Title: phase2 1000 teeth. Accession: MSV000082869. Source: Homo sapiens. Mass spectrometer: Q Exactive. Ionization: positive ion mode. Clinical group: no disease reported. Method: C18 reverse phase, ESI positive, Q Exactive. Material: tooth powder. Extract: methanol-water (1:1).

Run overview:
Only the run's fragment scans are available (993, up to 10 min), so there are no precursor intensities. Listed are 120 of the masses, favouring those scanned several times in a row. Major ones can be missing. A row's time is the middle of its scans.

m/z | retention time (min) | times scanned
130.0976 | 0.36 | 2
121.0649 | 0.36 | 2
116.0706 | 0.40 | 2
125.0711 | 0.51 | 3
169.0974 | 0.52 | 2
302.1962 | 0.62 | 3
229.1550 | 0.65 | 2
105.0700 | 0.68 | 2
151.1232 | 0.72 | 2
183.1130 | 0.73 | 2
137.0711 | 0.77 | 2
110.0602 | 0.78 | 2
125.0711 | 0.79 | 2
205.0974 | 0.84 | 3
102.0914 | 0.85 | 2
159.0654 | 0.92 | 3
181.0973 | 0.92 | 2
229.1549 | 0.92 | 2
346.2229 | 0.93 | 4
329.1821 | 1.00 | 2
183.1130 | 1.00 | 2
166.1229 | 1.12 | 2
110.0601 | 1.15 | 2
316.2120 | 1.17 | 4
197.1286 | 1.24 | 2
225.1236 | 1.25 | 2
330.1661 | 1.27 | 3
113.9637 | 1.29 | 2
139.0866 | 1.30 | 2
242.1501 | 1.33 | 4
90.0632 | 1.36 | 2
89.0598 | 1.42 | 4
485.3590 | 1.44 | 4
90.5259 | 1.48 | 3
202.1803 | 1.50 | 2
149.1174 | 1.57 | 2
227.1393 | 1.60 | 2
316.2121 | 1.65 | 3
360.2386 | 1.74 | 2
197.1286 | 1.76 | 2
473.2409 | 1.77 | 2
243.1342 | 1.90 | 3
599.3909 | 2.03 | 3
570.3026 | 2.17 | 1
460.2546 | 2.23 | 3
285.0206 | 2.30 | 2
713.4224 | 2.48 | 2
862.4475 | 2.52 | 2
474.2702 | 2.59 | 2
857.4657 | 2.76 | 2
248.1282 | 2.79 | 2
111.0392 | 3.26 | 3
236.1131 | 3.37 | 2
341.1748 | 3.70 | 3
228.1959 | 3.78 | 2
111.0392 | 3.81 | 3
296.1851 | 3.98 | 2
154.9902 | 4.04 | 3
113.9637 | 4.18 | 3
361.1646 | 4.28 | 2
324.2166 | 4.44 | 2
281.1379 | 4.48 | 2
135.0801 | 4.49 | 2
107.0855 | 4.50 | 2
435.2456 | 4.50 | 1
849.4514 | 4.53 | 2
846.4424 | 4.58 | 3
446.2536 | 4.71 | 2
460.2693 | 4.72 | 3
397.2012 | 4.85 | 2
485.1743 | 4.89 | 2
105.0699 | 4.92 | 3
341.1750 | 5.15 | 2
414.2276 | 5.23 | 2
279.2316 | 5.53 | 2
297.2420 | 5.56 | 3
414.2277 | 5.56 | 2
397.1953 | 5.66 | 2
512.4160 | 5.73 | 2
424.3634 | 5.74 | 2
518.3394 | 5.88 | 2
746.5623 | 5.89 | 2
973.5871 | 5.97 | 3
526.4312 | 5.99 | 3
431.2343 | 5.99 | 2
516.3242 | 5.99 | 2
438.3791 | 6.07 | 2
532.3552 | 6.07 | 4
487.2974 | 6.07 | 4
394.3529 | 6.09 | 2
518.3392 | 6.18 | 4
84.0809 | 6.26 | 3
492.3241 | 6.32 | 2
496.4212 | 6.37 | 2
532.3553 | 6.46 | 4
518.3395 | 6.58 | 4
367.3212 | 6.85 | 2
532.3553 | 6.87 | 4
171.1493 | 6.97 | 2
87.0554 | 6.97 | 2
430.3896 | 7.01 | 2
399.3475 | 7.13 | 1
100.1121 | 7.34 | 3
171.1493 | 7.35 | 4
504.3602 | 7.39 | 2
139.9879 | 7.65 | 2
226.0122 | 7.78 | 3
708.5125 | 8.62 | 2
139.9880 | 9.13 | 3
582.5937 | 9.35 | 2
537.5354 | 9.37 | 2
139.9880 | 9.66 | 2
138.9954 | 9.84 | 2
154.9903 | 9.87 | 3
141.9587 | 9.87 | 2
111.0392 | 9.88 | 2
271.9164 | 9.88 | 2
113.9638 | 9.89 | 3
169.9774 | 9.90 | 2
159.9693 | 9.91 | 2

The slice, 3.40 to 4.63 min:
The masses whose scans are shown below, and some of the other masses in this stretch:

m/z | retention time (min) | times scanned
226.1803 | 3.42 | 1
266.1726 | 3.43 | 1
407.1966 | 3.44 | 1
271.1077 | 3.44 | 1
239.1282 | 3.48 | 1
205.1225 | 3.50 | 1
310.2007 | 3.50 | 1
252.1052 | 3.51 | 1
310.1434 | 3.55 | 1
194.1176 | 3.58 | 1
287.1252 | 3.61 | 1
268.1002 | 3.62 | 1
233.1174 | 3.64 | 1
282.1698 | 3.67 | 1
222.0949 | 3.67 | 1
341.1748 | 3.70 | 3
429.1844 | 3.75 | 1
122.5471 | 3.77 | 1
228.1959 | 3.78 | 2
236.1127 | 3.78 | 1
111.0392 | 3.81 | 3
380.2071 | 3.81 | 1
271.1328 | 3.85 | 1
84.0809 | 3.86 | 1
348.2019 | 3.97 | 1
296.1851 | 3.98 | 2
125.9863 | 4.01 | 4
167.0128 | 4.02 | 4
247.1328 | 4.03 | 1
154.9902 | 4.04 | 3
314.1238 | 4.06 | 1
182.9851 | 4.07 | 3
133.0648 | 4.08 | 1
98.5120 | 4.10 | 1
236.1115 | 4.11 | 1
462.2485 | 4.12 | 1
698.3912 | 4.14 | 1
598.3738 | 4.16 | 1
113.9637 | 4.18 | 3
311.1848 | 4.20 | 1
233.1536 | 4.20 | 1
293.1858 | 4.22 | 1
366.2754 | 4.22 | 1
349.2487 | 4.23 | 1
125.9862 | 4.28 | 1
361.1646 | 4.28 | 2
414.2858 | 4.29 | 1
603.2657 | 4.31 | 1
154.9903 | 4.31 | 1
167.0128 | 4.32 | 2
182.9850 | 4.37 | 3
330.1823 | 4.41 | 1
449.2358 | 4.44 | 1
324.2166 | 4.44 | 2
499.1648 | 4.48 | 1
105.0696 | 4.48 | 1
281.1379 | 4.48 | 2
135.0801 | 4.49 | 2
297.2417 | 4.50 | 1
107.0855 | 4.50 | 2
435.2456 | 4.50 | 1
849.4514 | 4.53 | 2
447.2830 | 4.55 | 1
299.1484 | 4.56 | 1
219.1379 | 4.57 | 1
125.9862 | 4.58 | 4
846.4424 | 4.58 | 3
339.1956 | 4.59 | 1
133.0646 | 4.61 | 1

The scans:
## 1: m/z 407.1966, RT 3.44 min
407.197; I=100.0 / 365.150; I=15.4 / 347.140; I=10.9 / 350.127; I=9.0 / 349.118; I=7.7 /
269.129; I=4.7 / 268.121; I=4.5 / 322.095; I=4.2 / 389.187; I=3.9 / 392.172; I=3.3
Composition C24H27N2O4+; not identified further. Estimated probability 0.98.
Annotated peaks: 268.121 C16H16N2O2+•; 269.129 C16H17N2O2+; 322.095 C18H14N2O4+•; 347.140 C21H19N2O3+ (C3H8O lost); 349.118 C20H17N2O4+ (C4H10 lost); 350.127 C20H18N2O4+•; 365.150 C21H21N2O4+ (C3H6 lost); 389.187 C24H25N2O3+ (H2O lost); 392.172 C23H24N2O4+•; 407.197 C24H27N2O4+ precursor

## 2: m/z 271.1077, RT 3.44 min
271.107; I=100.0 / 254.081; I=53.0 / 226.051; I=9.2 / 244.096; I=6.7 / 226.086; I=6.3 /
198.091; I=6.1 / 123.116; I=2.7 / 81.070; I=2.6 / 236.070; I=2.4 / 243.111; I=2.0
Best ion formula, uncertain: C15H15N2O3+. Estimated probability 0.87.
Annotated peaks: 81.070 C6H9+; 198.091 C13H12NO+ (C2H3NO2 lost); 226.051 C13H8NO3+ (C2H7N lost); 226.086 C14H12NO2+ (CH3NO lost); 254.081 C15H12NO3+ (NH3 lost); 271.107 C15H15N2O3+ precursor

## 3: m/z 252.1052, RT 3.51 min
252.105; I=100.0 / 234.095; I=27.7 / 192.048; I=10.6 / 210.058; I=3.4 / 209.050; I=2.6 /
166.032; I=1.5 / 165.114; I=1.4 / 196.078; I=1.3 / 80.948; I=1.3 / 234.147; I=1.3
C13H18NO2S+; most likely C13H17NO2S as [M+H]+. No structure assigned. Estimated probability 0.94.
Annotated peaks: 166.032 C8H8NOS+ (C5H10O lost); 192.048 C10H10NOS+ (C3H8O lost); 196.078 C10H14NOS+ (C3H4O lost); 210.058 C10H12NO2S+ (C3H6 lost); 234.095 C13H16NOS+ (H2O lost); 252.105 C13H18NO2S+ precursor

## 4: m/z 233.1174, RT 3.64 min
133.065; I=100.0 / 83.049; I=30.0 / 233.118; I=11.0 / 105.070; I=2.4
Composition C14H17O3+; not identified further. Estimated probability 0.99.
Annotated peaks: 83.049 C5H7O+; 133.065 C9H9O+; 233.118 C14H17O3+ precursor

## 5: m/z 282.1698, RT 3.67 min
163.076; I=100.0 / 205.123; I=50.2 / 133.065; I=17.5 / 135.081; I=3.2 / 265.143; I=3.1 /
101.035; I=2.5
Composition C15H24NO4+; not identified further. Estimated probability 0.99.
Annotated peaks: 133.065 C9H9O+; 163.076 C10H11O2+; 205.123 C13H17O2+ (C2H7NO2 lost)

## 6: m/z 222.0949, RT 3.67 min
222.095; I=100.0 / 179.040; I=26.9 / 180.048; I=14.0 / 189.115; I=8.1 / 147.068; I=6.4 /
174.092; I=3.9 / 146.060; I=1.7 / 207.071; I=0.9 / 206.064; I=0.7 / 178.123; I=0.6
C12H16NOS+; most likely C12H15NOS as [M+H]+. No structure assigned. Estimated probability 0.98.
Annotated peaks: 146.060 C9H8NO+ (C3H8S lost); 147.068 C9H9NO+•; 174.092 C11H12NO+ (CH4S lost); 179.040 C9H9NOS+•; 180.048 C9H10NOS+ (C3H6 lost); 189.115 C12H15NO+•; 222.095 C12H16NOS+ precursor

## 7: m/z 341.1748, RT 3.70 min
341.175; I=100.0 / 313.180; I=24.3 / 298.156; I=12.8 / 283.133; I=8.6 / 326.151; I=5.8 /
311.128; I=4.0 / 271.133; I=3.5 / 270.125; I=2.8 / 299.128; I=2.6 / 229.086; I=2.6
Composition C21H25O4+; not identified further. Estimated probability 1.00.
Annotated peaks: 229.086 C14H13O3+; 270.125 C17H18O3+•; 271.133 C17H19O3+ (C4H6O lost); 283.133 C18H19O3+ (C3H6O lost); 298.156 C19H22O3+•; 299.128 C18H19O4+ (C3H6 lost); 311.128 C19H19O4+ (C2H6 lost); 313.180 C20H25O3+ (CO lost); 326.151 C20H22O4+•; 341.175 C21H25O4+ precursor

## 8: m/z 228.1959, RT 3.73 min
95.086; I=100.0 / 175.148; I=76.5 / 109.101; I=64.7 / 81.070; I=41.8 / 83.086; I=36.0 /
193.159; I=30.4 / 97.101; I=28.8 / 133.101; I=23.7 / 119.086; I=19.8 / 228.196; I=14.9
Composition C13H26NO2+; not identified further. Estimated probability 1.00. Class: Fatty Acyls.
Annotated peaks: 81.070 C6H9+; 83.086 C6H11+; 95.086 C7H11+; 97.101 C7H13+; 109.101 C8H13+; 119.086 C9H11+; 133.101 C10H13+; 175.148 C13H19+ (2 H2O + NH3 lost); 193.159 C13H21O+ (H2O + NH3 lost); 228.196 C13H26NO2+ precursor

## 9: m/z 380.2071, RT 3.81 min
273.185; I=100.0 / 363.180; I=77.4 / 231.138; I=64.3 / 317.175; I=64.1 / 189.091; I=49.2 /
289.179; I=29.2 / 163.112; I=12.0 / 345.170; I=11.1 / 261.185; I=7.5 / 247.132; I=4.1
C20H30NO6+; most likely C20H26O6 as [M+NH4]+. No structure assigned. Estimated probability 0.99.
Annotated peaks: 163.112 C11H15O+; 189.091 C12H13O2+; 231.138 C15H19O2+; 247.132 C15H19O3+; 261.185 C17H25O2+; 273.185 C18H25O2+; 289.179 C18H25O3+ (C2H5NO3 lost); 317.175 C19H25O4+ (CH5NO2 lost); 345.170 C20H25O5+ (H2O + NH3 lost); 363.180 C20H27O6+ (NH3 lost)

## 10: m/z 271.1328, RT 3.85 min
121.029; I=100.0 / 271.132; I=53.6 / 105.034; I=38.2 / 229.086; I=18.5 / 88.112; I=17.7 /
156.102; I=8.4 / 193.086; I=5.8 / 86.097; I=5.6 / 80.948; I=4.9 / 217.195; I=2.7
C17H19O3+; most likely C17H18O3 as [M+H]+. No structure assigned. Estimated probability 0.93. Class: Benzene and substituted derivatives.
Annotated peaks: 105.034 C7H5O+; 121.029 C7H5O2+; 193.086 C11H13O3+ (C6H6 lost); 229.086 C14H13O3+ (C3H6 lost); 271.132 C17H19O3+ precursor

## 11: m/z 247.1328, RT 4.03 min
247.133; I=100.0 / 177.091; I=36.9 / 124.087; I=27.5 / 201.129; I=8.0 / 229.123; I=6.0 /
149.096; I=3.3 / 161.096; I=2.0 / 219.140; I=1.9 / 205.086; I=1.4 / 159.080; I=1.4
Composition C15H19O3+; not identified further. Estimated probability 1.00.
Annotated peaks: 149.096 C10H13O+ (C5H6O2 lost); 161.096 C11H13O+ (C4H6O2 lost); 177.091 C11H13O2+ (C4H6O lost); 201.129 C14H17O+ (CH2O2 lost); 229.123 C15H17O2+ (H2O lost); 247.133 C15H19O3+ precursor

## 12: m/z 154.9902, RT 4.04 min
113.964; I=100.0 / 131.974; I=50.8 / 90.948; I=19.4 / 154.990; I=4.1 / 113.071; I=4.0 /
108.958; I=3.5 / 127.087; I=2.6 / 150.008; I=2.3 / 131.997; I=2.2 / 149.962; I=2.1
Likely inorganic or metal-containing ion. Estimated probability 0.80.

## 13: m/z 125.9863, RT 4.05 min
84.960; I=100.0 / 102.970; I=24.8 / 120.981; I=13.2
Likely calcium adduct ion: CaC3H4NO2+. Estimated probability 0.65.

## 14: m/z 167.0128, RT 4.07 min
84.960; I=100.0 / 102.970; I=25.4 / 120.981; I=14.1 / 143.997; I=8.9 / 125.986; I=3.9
Likely inorganic or metal-containing ion. Estimated probability 0.80.

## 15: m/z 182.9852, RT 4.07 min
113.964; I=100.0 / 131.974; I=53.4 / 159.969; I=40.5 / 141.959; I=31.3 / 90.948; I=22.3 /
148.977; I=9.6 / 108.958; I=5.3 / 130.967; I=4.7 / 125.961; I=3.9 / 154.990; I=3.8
Likely iron adduct ion: FeC5H7N2O2+. Estimated probability 0.91.

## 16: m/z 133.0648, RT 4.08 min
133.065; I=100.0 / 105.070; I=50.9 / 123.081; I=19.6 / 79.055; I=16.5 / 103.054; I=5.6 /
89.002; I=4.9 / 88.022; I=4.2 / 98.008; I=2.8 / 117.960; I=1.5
Composition C9H9O+; not identified further. Estimated probability 1.00. Class: Benzene and substituted derivatives.
Annotated peaks: 79.055 C6H7+ (C3H2O lost); 103.054 C8H7+ (CH2O lost); 105.070 C8H9+ (CO lost); 133.065 C9H9O+ precursor

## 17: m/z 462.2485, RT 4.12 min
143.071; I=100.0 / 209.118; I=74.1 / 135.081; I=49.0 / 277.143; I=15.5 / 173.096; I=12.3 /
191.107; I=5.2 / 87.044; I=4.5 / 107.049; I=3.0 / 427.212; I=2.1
C25H36NO7+; most likely C25H32O7 as [M+NH4]+. No structure assigned. Estimated probability 0.99. Class: Benzene and substituted derivatives.
Structure candidates for C25H32O7 [M+NH4]+, most likely first: C=C(C)C(=O)OCC(O)COc1ccc(C(C)(C)c2ccc(OCC(O)CO)cc2)cc1 (in silico) (0.23); other (0.77)
Annotated peaks: 87.044 C4H7O2+; 135.081 C9H11O+; 143.071 C7H11O3+; 173.096 C12H13O+; 191.107 C12H15O2+; 209.118 C12H17O3+; 277.143 C16H21O4+

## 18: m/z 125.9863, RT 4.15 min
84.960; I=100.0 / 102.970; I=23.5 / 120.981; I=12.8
Likely calcium adduct ion: CaC3H4NO2+. Estimated probability 0.65.

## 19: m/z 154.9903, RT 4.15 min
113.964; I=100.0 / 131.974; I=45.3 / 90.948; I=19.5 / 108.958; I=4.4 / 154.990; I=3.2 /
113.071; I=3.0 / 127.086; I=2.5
Likely inorganic or metal-containing ion. Estimated probability 0.80.

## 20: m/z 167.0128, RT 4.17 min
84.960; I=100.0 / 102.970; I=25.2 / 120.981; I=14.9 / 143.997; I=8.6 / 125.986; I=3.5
Likely inorganic or metal-containing ion. Estimated probability 0.80.

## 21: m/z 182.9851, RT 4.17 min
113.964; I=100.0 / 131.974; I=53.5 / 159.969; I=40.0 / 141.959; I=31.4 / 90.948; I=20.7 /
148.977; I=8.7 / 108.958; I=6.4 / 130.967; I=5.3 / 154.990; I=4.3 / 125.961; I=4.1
Likely iron adduct ion: FeC5H7N2O2+. Estimated probability 0.91.

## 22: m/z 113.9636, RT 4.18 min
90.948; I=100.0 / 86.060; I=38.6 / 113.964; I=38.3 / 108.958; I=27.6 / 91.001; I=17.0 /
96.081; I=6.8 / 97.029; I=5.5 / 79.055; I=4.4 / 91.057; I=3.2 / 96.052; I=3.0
Formula: undetermined. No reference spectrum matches.

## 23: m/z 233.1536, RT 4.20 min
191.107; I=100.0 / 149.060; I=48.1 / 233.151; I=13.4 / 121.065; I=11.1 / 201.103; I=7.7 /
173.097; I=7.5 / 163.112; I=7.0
Composition C15H21O2+; not identified further. Estimated probability 1.00.
Annotated peaks: 121.065 C8H9O+; 149.060 C9H9O2+ (C6H12 lost); 163.112 C11H15O+ (C4H6O lost); 173.097 C12H13O+ (C3H8O lost); 191.107 C12H15O2+ (C3H6 lost); 233.151 C15H21O2+ precursor

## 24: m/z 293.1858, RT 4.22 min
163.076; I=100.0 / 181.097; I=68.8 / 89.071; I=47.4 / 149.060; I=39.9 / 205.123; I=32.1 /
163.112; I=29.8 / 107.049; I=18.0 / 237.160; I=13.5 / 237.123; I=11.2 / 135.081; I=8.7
Best ion formula, uncertain: C16H25N2O3+. Estimated probability 0.83. Class: Benzene and substituted derivatives.
Annotated peaks: 89.071 C3H9N2O+; 107.049 C7H7O+; 135.081 C9H11O+; 149.060 C9H9O2+; 163.076 C10H11O2+; 163.112 C11H15O+; 181.097 C9H13N2O2+; 205.123 C13H17O2+ (C3H8N2O lost); 237.123 C12H17N2O3+ (C4H8 lost); 237.160 C13H21N2O2+ (C3H4O lost)

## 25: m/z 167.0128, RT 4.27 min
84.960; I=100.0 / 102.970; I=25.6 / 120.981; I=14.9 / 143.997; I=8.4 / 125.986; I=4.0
Likely inorganic or metal-containing ion. Estimated probability 0.80.

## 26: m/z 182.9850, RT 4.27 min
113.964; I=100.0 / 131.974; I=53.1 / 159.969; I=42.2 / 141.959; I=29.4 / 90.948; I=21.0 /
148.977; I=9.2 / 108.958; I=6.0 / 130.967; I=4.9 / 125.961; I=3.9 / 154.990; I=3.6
Likely iron adduct ion: FeC5H7N2O2+. Estimated probability 0.91.

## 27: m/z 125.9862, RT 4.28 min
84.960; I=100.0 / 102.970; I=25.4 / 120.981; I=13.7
Likely calcium adduct ion: CaC3H4NO2+. Estimated probability 0.65.

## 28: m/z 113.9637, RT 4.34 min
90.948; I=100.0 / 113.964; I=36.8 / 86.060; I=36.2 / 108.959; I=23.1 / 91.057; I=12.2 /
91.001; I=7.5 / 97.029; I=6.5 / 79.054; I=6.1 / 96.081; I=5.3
Formula: undetermined. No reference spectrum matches.

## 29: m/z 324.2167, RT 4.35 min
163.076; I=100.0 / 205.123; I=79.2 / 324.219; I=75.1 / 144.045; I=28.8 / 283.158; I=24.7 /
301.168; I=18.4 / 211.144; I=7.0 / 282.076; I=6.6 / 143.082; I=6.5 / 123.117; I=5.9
Best ion formula, uncertain: C18H30NO4+. Estimated probability 0.86.
Annotated peaks: 123.117 C9H15+; 163.076 C10H11O2+; 205.123 C13H17O2+; 324.219 C18H30NO4+ precursor

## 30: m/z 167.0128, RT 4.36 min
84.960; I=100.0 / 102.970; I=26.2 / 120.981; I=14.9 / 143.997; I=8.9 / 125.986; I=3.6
Likely inorganic or metal-containing ion. Estimated probability 0.80.

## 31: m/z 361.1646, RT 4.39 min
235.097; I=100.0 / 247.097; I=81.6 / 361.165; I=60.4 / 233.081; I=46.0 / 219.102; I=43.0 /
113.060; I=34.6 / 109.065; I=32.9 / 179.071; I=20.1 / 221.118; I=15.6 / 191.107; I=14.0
Composition C20H25O6+; not identified further. Estimated probability 1.00.
Annotated peaks: 109.065 C7H9O+; 113.060 C6H9O2+; 179.071 C10H11O3+; 191.107 C12H15O2+; 219.102 C13H15O3+; 221.118 C13H17O3+; 233.081 C13H13O4+; 235.097 C13H15O4+; 247.097 C14H15O4+; 361.165 C20H25O6+ precursor

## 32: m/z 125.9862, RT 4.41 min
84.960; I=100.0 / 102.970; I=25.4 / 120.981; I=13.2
Likely calcium adduct ion: CaC3H4NO2+. Estimated probability 0.65.

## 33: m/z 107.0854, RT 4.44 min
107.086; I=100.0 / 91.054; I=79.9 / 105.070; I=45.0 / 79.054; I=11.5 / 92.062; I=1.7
Composition C8H11+; not identified further. Estimated probability 1.00.
Structure candidates for C8H12O [M+H-H2O]+, most likely first: 2,5-dimethylcyclohexa-2,4-dien-1-ol, CC1=CC=C(C)C(O)C1 (0.07); 1,5-dimethylcyclohexa-2,4-dien-1-ol, CC1=CC=CC(C)(O)C1 (0.06); 1,4-dimethylcyclohexa-2,4-dien-1-ol, CC1=CCC(C)(O)C=C1 (0.05); other (0.82)
Annotated peaks: 79.054 C6H7+ (C2H4 lost); 91.054 C7H7+ (CH4 lost); 107.086 C8H11+ precursor

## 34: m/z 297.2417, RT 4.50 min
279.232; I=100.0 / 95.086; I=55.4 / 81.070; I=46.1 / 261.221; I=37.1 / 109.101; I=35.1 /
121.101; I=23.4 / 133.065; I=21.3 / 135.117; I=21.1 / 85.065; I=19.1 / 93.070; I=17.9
Composition C18H33O3+; not identified further. Estimated probability 1.00.
Annotated peaks: 81.070 C6H9+; 85.065 C5H9O+; 93.070 C7H9+; 95.086 C7H11+; 109.101 C8H13+; 121.101 C9H13+; 133.065 C9H9O+; 135.117 C10H15+; 261.221 C18H29O+ (2 H2O lost); 279.232 C18H31O2+ (H2O lost)

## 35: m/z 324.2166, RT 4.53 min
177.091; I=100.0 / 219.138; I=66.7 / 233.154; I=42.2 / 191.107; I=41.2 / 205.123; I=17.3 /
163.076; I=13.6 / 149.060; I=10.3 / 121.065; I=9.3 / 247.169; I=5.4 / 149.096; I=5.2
Composition C18H30NO4+; not identified further. Estimated probability 0.99.
Annotated peaks: 121.065 C8H9O+; 149.060 C9H9O2+; 149.096 C10H13O+; 163.076 C10H11O2+; 177.091 C11H13O2+; 191.107 C12H15O2+; 205.123 C13H17O2+; 219.138 C14H19O2+; 233.154 C15H21O2+ (C3H9NO2 lost); 247.169 C16H23O2+ (C2H7NO2 lost)

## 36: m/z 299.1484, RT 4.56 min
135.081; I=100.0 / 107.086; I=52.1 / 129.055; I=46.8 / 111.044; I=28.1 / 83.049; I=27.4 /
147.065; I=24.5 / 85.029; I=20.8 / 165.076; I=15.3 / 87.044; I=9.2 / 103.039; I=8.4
C15H23O6+; most likely C15H22O6 as [M+H]+. No structure assigned. Estimated probability 0.98.
Structure candidates for C15H22O6 [M+H]+, most likely first: Cc1ccc(C2OCC(O)C(C(O)C(O)CO)O2)cc1C (0.11); Cc1ccc(C2OC(CO)C(O)C(C(O)CO)O2)cc1C (0.08); Cc1ccc(C2OCC(O)C(C(O)C(O)CO)O2)c(C)c1 (0.06); other (0.75)
Annotated peaks: 83.049 C5H7O+; 85.029 C4H5O2+; 87.044 C4H7O2+; 103.039 C4H7O3+; 107.086 C8H11+; 111.044 C6H7O2+; 129.055 C6H9O3+; 135.081 C9H11O+; 147.065 C6H11O4+; 165.076 C6H13O5+

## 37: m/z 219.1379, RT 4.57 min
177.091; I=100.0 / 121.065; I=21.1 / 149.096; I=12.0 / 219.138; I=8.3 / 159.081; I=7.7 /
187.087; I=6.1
Composition C14H19O2+; not identified further. Estimated probability 1.00.
Annotated peaks: 121.065 C8H9O+ (C6H10O lost); 149.096 C10H13O+ (C4H6O lost); 159.081 C11H11O+ (C3H8O lost); 177.091 C11H13O2+ (C3H6 lost); 219.138 C14H19O2+ precursor

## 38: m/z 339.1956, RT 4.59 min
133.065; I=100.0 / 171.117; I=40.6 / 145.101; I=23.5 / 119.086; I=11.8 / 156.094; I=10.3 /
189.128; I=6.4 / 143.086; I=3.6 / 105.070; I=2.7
Composition C22H27O3+; not identified further. Estimated probability 1.00. Class: Benzene and substituted derivatives.
Annotated peaks: 119.086 C9H11+; 133.065 C9H9O+; 145.101 C11H13+; 156.094 C12H12+•; 171.117 C13H15+; 189.128 C13H17O+

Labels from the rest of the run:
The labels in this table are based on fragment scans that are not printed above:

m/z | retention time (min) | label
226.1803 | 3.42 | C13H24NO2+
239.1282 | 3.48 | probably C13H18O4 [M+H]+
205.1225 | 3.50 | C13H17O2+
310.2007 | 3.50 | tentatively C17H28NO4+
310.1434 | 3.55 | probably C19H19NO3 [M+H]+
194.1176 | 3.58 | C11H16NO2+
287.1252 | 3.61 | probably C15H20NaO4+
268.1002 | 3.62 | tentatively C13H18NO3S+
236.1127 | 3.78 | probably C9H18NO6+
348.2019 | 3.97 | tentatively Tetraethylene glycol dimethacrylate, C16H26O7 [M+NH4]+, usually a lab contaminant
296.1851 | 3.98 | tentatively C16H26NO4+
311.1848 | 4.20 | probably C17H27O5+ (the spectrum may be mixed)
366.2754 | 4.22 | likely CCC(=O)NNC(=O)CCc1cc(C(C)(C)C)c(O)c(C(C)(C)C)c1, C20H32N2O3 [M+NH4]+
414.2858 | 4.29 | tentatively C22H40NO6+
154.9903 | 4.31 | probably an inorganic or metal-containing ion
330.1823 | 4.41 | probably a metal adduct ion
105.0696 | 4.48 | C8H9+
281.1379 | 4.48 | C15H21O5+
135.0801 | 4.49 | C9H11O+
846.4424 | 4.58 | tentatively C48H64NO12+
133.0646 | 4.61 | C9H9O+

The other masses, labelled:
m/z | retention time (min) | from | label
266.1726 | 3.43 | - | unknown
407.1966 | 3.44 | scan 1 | C24H27N2O4+
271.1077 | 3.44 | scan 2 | tentatively C15H15N2O3+
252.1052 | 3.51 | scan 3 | probably C13H17NO2S [M+H]+
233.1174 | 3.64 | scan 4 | C14H17O3+
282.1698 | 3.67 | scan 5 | C15H24NO4+
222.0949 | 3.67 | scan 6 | probably C12H15NOS [M+H]+
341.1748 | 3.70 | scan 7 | C21H25O4+
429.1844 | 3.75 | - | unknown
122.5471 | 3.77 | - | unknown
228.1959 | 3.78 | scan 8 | C13H26NO2+
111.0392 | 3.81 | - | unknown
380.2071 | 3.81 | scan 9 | probably C20H26O6 [M+NH4]+
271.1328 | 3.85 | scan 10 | probably C17H18O3 [M+H]+
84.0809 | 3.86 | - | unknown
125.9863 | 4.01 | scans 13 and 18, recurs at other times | probably a calcium adduct ion (perhaps background, or a peak's tail)
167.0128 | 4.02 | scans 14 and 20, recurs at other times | probably an inorganic or metal-containing ion (perhaps background, or a peak's tail)
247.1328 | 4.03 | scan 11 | C15H19O3+
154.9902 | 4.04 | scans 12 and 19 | probably an inorganic or metal-containing ion
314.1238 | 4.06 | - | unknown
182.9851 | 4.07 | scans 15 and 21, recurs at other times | probably an iron adduct ion (perhaps background, or a peak's tail)
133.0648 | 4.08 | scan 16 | C9H9O+
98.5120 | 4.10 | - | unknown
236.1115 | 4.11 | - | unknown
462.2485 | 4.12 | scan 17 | probably C25H32O7 [M+NH4]+
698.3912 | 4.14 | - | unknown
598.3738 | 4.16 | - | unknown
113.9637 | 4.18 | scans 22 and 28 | unknown
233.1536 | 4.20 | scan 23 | C15H21O2+
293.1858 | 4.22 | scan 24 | tentatively C16H25N2O3+
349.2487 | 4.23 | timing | probably [M+H]+ of the molecule that gives 366.2754 (C20H32N2O3)
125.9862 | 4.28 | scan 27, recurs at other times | probably a calcium adduct ion (perhaps background, or a peak's tail)
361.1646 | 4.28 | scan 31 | C20H25O6+
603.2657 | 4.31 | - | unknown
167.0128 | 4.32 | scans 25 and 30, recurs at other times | probably an inorganic or metal-containing ion (perhaps background, or a peak's tail)
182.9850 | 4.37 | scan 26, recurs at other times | probably an iron adduct ion (perhaps background, or a peak's tail)
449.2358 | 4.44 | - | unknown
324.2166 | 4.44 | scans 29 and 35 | tentatively C18H30NO4+
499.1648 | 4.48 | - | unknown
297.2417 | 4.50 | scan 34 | C18H33O3+
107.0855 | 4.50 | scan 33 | C8H11+
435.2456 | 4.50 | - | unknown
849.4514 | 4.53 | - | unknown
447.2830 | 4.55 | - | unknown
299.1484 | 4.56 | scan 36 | probably C15H22O6 [M+H]+
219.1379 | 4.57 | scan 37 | C14H19O2+
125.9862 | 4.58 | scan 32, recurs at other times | probably a calcium adduct ion (perhaps background, or a peak's tail)
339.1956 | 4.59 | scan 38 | C22H27O3+

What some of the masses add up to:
- At 4.22 min, 2 masses probably come from one molecule, likely CCC(=O)NNC(=O)CCc1cc(C(C)(C)C)c(O)c(C(C)(C)C)c1 (C20H32N2O3): 366.2754 [M+NH4]+ and 349.2487 [M+H]+.